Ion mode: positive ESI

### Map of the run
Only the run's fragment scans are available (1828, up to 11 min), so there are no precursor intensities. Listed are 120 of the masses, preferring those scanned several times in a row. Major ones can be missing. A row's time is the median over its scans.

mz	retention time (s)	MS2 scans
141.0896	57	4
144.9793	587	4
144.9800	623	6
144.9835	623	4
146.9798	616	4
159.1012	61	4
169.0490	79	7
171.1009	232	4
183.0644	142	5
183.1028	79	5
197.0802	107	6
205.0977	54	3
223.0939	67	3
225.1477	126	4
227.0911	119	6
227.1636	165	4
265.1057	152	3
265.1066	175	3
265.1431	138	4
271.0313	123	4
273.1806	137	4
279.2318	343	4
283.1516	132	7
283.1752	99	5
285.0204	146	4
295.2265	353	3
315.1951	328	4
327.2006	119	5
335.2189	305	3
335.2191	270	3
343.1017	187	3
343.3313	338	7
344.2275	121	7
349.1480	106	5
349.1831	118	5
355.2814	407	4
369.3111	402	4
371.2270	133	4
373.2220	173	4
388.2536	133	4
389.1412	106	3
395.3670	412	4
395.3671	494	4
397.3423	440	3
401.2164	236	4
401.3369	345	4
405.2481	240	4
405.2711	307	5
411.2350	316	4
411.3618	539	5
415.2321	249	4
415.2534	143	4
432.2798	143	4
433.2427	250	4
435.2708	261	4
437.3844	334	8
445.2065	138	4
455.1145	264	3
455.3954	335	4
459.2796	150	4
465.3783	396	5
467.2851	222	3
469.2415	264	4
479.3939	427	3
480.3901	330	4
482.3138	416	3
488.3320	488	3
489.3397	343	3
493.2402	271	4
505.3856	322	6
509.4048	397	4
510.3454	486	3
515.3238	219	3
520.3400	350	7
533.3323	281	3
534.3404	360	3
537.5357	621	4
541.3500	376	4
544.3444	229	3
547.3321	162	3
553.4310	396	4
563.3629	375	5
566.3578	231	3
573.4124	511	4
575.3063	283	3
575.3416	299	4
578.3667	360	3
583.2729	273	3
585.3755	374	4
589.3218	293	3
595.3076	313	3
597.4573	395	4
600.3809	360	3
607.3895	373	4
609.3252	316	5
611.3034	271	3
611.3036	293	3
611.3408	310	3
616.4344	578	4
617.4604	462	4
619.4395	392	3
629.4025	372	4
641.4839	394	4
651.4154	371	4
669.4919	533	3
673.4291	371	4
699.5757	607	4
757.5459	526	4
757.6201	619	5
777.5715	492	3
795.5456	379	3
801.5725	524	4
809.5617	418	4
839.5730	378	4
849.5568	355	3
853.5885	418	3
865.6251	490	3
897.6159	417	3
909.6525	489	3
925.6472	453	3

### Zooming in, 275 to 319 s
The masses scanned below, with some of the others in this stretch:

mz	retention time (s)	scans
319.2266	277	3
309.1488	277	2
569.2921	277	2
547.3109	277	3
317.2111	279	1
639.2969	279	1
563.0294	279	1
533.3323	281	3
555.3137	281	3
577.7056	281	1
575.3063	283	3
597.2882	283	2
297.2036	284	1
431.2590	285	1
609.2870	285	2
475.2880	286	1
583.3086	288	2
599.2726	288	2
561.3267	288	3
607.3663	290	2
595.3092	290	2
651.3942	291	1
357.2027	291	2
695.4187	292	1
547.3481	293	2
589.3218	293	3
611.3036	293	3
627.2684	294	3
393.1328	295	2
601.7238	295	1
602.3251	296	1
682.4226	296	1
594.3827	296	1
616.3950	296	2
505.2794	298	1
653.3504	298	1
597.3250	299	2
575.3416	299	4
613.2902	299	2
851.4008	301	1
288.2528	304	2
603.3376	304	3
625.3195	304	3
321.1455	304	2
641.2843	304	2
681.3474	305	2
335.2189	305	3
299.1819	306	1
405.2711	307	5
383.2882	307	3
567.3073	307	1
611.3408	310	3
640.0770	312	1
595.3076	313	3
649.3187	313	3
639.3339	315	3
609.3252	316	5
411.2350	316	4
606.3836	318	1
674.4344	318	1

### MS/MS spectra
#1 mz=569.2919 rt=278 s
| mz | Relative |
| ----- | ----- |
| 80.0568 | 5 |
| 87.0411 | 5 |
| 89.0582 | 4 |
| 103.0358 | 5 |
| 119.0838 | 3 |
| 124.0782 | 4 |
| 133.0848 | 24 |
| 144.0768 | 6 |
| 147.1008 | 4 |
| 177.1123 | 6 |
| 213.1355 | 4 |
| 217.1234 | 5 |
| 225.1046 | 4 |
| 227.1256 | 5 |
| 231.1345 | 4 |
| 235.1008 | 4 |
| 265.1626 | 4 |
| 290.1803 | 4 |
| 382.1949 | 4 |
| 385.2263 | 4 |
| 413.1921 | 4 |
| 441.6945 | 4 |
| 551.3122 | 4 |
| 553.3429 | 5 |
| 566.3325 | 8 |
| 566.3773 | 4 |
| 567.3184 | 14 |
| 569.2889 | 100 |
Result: Low-mass fragments fit 147.1008 C7H15O3+.

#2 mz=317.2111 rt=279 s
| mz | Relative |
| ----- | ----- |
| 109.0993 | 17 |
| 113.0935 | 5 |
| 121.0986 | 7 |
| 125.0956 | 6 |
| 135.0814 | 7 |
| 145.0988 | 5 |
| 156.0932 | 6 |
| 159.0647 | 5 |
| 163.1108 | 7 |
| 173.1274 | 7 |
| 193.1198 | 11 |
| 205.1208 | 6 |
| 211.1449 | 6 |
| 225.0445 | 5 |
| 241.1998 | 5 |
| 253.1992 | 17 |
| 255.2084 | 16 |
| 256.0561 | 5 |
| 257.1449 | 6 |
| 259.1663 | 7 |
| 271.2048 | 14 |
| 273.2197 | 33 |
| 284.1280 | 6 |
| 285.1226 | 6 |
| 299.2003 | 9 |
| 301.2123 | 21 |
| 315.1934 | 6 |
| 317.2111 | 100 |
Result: Losses from the precursor: CO2 to 273.2197, CH2O2 to 271.2048. Low-mass fragments fit 163.1108 C11H15O+, 125.0956 C8H13O+.

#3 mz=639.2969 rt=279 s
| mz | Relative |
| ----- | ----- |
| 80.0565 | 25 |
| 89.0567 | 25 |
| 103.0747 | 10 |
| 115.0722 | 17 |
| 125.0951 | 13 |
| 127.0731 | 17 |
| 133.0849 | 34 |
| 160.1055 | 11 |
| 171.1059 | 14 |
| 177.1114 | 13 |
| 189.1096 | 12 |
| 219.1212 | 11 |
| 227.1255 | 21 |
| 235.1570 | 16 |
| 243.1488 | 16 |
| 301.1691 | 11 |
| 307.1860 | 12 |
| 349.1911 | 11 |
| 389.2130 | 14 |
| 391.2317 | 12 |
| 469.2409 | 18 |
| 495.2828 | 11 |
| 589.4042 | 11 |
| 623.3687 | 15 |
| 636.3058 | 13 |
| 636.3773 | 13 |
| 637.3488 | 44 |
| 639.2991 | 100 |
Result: Low-mass fragments fit 125.0951 C8H13O+, 103.0747 C5H11O2+.

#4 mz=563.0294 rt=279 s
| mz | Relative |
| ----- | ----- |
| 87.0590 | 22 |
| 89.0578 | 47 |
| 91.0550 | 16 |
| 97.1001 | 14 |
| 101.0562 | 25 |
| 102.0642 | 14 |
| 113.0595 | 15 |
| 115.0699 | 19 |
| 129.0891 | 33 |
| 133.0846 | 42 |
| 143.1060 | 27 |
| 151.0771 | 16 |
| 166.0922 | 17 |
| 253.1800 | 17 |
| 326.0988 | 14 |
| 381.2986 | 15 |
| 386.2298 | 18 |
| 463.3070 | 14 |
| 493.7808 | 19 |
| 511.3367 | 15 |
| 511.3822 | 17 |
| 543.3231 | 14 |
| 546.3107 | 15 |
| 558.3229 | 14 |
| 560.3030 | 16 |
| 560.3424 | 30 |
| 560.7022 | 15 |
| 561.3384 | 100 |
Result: Low-mass fragments fit 143.1060 C8H15O2+, 113.0595 C6H9O2+, 97.1001 C7H13+.

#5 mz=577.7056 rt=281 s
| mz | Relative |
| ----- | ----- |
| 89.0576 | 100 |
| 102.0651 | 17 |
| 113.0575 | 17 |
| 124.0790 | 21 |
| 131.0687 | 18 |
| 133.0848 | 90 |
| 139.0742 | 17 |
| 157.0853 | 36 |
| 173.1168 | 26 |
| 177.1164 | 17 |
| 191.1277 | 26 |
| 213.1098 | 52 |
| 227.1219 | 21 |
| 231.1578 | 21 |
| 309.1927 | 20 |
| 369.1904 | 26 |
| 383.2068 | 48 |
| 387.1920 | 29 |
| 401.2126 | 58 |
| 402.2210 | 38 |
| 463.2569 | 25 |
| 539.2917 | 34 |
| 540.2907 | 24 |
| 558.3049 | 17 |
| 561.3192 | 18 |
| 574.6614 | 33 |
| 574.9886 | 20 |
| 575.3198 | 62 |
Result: Low-mass fragments fit 157.0853 C8H13O3+, 102.0651 C3H8N3O+.

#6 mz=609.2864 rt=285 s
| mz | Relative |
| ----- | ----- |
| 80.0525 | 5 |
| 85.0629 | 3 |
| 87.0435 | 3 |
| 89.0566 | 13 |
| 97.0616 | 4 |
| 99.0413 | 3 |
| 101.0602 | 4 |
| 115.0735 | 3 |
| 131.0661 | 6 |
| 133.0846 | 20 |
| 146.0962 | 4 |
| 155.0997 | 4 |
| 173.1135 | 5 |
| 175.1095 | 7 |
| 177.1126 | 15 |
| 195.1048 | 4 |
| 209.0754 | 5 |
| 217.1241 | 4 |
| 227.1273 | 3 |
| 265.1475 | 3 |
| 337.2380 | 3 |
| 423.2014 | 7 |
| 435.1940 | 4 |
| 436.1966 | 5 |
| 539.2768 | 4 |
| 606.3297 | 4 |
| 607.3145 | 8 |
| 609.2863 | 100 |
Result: Low-mass fragments fit 87.0435 C4H7O2+.

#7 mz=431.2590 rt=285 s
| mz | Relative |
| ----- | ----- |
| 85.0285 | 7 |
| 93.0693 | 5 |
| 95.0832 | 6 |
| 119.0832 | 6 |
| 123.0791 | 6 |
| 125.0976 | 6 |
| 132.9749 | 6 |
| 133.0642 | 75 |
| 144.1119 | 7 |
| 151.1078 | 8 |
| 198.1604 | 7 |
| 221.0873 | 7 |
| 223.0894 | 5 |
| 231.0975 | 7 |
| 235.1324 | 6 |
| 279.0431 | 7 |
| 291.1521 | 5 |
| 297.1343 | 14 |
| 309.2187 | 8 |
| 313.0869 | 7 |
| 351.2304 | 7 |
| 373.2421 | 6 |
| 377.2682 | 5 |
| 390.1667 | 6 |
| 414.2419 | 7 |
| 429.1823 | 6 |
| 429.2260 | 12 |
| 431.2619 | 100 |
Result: Low-mass fragments fit 144.1119 C6H14N3O+, 93.0693 C7H9+, 85.0285 C4H5O2+.

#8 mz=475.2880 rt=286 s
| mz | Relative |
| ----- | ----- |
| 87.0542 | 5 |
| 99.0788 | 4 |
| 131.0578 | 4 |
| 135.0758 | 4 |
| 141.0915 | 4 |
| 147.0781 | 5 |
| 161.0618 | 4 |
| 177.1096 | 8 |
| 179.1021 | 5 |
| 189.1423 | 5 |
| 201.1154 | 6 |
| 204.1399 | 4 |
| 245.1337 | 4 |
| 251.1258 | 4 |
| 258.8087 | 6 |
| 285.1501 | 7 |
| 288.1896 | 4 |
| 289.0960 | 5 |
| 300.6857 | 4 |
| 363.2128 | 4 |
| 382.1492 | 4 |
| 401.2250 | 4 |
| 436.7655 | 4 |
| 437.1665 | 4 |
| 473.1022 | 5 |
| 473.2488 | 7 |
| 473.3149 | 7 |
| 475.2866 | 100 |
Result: Composition C22H44NaO9+; not identified further. This ion alone may not settle the call.

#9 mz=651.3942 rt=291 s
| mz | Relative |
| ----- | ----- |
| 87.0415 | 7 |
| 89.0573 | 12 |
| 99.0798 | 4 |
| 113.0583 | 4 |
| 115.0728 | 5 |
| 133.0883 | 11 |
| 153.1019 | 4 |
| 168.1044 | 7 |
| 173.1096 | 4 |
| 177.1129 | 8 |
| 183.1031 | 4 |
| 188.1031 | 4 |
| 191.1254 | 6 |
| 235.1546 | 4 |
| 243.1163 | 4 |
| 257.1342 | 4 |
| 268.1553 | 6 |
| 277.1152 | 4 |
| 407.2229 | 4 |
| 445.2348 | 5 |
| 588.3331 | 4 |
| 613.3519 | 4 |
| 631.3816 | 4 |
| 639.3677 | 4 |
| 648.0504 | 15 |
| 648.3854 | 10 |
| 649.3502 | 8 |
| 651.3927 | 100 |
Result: Losses from the precursor: HF to 631.3816. Low-mass fragments fit 153.1019 C8H13N2O+, 99.0798 C6H11O+.

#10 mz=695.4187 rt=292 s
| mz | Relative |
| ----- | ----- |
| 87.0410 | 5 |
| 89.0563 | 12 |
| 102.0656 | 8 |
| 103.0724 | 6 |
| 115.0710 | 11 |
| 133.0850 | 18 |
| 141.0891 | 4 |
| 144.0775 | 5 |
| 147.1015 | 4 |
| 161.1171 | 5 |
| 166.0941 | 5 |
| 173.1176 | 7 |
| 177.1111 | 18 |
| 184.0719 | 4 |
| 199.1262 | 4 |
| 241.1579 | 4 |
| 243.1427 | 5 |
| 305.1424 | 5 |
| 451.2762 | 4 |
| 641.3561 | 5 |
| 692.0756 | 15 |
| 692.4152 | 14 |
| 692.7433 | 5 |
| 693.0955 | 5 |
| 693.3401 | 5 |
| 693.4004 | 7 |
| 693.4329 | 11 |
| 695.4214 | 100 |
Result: Low-mass fragments fit 102.0656 C3H8N3O+.

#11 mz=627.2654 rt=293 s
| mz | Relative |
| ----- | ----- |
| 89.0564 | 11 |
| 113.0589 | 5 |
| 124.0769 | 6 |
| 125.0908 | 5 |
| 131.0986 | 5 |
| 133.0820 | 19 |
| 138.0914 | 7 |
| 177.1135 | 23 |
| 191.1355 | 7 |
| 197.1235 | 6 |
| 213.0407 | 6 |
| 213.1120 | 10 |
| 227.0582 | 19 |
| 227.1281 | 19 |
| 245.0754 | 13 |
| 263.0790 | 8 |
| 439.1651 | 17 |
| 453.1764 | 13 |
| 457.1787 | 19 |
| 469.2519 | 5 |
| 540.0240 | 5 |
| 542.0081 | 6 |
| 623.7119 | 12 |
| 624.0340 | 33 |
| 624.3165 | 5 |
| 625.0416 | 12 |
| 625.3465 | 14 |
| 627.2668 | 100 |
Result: Low-mass fragments fit 113.0589 C6H9O2+.

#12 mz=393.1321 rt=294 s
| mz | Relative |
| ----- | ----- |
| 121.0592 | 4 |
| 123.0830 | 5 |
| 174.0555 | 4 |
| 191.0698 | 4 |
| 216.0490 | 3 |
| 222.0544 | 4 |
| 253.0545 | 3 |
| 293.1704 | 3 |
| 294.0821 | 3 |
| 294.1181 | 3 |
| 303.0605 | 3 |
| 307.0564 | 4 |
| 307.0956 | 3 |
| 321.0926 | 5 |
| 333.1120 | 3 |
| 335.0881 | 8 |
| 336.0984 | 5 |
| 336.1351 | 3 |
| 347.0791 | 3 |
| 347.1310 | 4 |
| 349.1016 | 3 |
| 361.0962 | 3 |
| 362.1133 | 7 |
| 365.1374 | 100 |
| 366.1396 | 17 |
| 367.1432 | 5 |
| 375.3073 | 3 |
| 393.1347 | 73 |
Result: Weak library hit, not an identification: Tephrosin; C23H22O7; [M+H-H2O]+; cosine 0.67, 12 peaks.

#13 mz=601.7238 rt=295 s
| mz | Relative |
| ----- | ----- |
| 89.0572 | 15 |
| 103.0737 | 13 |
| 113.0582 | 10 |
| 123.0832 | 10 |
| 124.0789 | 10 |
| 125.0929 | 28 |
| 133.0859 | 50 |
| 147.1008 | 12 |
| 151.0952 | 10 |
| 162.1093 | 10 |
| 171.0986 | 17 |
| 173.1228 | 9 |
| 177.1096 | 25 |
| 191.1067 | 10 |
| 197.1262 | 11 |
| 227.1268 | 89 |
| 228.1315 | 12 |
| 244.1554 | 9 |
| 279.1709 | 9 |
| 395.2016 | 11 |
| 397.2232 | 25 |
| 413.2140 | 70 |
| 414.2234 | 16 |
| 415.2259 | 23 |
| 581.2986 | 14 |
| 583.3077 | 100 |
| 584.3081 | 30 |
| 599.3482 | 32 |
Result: Low-mass fragments fit 147.1008 C7H15O3+.

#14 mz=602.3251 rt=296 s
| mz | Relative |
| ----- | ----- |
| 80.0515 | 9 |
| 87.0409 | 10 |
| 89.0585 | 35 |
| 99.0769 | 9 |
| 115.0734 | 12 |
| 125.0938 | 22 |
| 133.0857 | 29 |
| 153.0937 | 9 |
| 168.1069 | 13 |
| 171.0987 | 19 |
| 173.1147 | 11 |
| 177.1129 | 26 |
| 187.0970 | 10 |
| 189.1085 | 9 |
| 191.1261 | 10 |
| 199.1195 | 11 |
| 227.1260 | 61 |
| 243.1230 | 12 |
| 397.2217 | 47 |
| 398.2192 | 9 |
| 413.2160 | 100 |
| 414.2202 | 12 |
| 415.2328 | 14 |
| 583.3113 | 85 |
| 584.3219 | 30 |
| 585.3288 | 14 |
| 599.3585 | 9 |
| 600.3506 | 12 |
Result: Tentative composition C30H49O12+. What was isolated is the M+1 isotope of that ion.

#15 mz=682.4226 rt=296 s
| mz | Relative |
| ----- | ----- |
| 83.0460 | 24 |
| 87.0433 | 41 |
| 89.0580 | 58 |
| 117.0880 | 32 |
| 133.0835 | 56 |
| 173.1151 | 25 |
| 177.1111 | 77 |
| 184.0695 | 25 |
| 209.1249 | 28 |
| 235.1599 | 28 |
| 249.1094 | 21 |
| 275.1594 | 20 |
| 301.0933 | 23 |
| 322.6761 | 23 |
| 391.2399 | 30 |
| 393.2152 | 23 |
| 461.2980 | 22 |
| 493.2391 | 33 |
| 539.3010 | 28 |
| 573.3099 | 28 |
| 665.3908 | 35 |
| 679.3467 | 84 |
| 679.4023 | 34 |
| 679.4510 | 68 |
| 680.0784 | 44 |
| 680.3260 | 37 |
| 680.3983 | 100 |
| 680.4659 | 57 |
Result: Losses from the precursor: NH3 to 665.3908. Low-mass fragments fit 87.0433 C4H7O2+.

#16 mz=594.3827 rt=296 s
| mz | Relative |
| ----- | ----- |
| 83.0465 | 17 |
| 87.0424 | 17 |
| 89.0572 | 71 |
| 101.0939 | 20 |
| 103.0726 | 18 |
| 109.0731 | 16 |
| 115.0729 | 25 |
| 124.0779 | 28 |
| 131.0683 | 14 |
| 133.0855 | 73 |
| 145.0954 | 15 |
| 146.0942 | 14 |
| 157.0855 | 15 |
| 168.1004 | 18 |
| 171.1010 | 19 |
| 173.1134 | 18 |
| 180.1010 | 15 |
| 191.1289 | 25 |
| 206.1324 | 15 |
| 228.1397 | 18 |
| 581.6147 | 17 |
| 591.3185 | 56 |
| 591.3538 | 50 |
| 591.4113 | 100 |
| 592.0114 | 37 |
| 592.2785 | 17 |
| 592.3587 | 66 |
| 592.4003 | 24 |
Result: Low-mass fragments fit 171.1010 C9H15O3+, 157.0855 C8H13O3+, 145.0954 C6H13N2O2+.

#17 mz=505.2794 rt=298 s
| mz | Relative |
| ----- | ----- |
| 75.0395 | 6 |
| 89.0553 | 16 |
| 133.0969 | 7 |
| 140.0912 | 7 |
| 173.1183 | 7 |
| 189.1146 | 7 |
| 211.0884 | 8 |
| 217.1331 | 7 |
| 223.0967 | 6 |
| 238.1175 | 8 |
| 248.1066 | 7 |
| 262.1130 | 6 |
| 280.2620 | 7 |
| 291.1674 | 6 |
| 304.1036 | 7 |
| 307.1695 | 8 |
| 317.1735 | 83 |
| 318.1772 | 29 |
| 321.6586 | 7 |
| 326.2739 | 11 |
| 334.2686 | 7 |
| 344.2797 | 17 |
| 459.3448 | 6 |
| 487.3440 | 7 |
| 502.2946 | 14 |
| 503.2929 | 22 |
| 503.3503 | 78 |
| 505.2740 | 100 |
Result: Tentative composition C28H41O8+. A better scan would help confirm this.

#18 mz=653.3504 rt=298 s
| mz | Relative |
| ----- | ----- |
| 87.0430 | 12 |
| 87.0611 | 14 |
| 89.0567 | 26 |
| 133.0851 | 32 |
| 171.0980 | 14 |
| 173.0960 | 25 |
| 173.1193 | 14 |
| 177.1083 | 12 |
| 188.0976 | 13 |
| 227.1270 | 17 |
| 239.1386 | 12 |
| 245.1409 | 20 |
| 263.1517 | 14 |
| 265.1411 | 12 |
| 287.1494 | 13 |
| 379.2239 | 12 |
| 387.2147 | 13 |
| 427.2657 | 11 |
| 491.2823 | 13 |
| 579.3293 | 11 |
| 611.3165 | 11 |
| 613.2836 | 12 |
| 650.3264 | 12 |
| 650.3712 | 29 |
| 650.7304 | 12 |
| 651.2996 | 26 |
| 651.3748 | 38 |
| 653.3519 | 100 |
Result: Low-mass fragments fit 87.0430 C4H7O2+.

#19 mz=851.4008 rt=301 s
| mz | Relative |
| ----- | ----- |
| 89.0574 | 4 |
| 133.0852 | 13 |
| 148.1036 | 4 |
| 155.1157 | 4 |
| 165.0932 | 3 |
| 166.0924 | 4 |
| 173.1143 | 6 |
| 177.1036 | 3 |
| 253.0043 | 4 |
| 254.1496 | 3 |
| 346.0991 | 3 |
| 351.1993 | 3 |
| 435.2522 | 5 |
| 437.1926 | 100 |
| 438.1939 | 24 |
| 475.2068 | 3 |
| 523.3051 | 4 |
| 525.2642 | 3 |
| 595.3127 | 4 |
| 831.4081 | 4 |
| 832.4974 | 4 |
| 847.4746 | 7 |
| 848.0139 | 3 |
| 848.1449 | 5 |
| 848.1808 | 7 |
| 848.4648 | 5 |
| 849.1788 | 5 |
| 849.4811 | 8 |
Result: Tentative composition C48H60NaO12+. A better scan would help confirm this. Estimated probability 0.77.
Peak assignments: 435.2522: C19H40NaO9+ | 437.1926: C26H29O6+

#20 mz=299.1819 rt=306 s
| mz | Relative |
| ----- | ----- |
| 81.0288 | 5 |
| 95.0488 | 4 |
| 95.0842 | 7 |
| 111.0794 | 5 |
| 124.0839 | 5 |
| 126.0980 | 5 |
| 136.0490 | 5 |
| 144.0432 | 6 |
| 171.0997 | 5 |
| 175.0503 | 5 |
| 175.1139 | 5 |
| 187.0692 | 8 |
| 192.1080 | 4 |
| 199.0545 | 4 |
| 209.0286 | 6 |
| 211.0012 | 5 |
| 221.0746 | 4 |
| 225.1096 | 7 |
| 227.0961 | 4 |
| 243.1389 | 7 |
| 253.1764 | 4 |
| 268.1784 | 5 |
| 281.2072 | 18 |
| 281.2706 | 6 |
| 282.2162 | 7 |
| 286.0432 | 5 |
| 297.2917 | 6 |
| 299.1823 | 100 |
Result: Low-mass fragments fit 95.0842 C7H11+, 95.0488 C6H7O+.

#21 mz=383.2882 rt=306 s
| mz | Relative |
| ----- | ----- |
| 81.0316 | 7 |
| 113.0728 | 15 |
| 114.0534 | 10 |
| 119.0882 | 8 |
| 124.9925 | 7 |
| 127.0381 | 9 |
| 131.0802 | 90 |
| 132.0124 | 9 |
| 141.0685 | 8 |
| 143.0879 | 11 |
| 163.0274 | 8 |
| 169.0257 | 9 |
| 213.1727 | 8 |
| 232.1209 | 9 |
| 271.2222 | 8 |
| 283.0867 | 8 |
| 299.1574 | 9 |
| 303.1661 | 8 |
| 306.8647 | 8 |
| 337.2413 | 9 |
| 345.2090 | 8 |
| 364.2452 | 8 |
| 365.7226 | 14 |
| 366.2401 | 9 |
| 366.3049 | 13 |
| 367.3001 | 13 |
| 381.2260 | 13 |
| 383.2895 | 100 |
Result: Tentative composition C21H39N2O4+. A better scan would help confirm this.

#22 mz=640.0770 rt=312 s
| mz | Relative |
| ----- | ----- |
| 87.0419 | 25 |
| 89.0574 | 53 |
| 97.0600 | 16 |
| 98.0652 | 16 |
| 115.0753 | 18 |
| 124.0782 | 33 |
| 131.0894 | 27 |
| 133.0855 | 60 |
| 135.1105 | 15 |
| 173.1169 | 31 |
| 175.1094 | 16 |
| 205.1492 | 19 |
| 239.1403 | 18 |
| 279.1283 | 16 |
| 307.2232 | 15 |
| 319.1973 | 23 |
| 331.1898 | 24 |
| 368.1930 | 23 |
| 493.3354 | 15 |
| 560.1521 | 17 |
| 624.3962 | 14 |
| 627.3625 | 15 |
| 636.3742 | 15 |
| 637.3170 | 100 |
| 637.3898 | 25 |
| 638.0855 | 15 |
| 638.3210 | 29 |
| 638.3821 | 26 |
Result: Not annotated.

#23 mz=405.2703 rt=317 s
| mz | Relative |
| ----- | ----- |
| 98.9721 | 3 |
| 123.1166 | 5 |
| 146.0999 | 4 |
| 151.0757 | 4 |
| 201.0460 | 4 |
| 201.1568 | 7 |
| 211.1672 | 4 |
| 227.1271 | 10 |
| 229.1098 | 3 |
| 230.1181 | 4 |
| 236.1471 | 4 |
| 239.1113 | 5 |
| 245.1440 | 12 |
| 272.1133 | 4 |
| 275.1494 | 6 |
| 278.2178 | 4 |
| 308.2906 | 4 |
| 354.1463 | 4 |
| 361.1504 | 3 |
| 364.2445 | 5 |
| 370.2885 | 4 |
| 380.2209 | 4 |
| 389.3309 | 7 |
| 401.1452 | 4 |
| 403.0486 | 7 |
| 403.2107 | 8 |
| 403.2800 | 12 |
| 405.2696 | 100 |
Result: Low-mass fragments fit 123.1166 C9H15+.

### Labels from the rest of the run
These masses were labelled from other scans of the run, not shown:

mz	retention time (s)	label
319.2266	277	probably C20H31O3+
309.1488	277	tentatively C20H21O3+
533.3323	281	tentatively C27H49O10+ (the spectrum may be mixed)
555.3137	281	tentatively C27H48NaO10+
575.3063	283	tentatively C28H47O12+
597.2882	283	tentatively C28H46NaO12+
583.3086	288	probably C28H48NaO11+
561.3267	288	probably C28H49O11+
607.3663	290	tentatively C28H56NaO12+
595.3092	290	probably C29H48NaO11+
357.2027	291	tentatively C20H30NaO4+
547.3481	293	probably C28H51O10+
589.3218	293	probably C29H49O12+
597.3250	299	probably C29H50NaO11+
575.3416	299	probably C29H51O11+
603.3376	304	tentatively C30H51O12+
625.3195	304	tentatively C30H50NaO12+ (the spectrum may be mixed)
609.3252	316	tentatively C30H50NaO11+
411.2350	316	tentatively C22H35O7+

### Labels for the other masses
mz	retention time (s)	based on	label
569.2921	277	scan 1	unassigned
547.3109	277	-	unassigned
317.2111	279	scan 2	unassigned
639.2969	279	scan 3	unassigned
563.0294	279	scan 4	unassigned
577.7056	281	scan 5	unassigned
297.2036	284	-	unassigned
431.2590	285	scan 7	unassigned
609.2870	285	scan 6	unassigned
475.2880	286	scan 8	probably C22H44NaO9+
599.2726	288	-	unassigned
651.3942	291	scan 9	unassigned
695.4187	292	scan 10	unassigned
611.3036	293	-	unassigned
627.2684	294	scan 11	unassigned
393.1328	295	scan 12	unassigned
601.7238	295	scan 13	unassigned
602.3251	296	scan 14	perhaps an isotope peak of C30H49O12+
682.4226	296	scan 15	unassigned
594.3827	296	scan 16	unassigned
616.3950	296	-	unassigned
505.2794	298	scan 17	tentatively C28H41O8+
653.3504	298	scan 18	unassigned
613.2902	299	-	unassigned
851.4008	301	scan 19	tentatively C48H60NaO12+
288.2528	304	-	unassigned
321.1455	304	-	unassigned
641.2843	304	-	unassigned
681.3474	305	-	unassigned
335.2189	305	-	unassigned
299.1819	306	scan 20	unassigned
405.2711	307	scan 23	unassigned
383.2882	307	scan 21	tentatively C21H39N2O4+
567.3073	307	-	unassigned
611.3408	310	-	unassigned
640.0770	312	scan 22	unassigned
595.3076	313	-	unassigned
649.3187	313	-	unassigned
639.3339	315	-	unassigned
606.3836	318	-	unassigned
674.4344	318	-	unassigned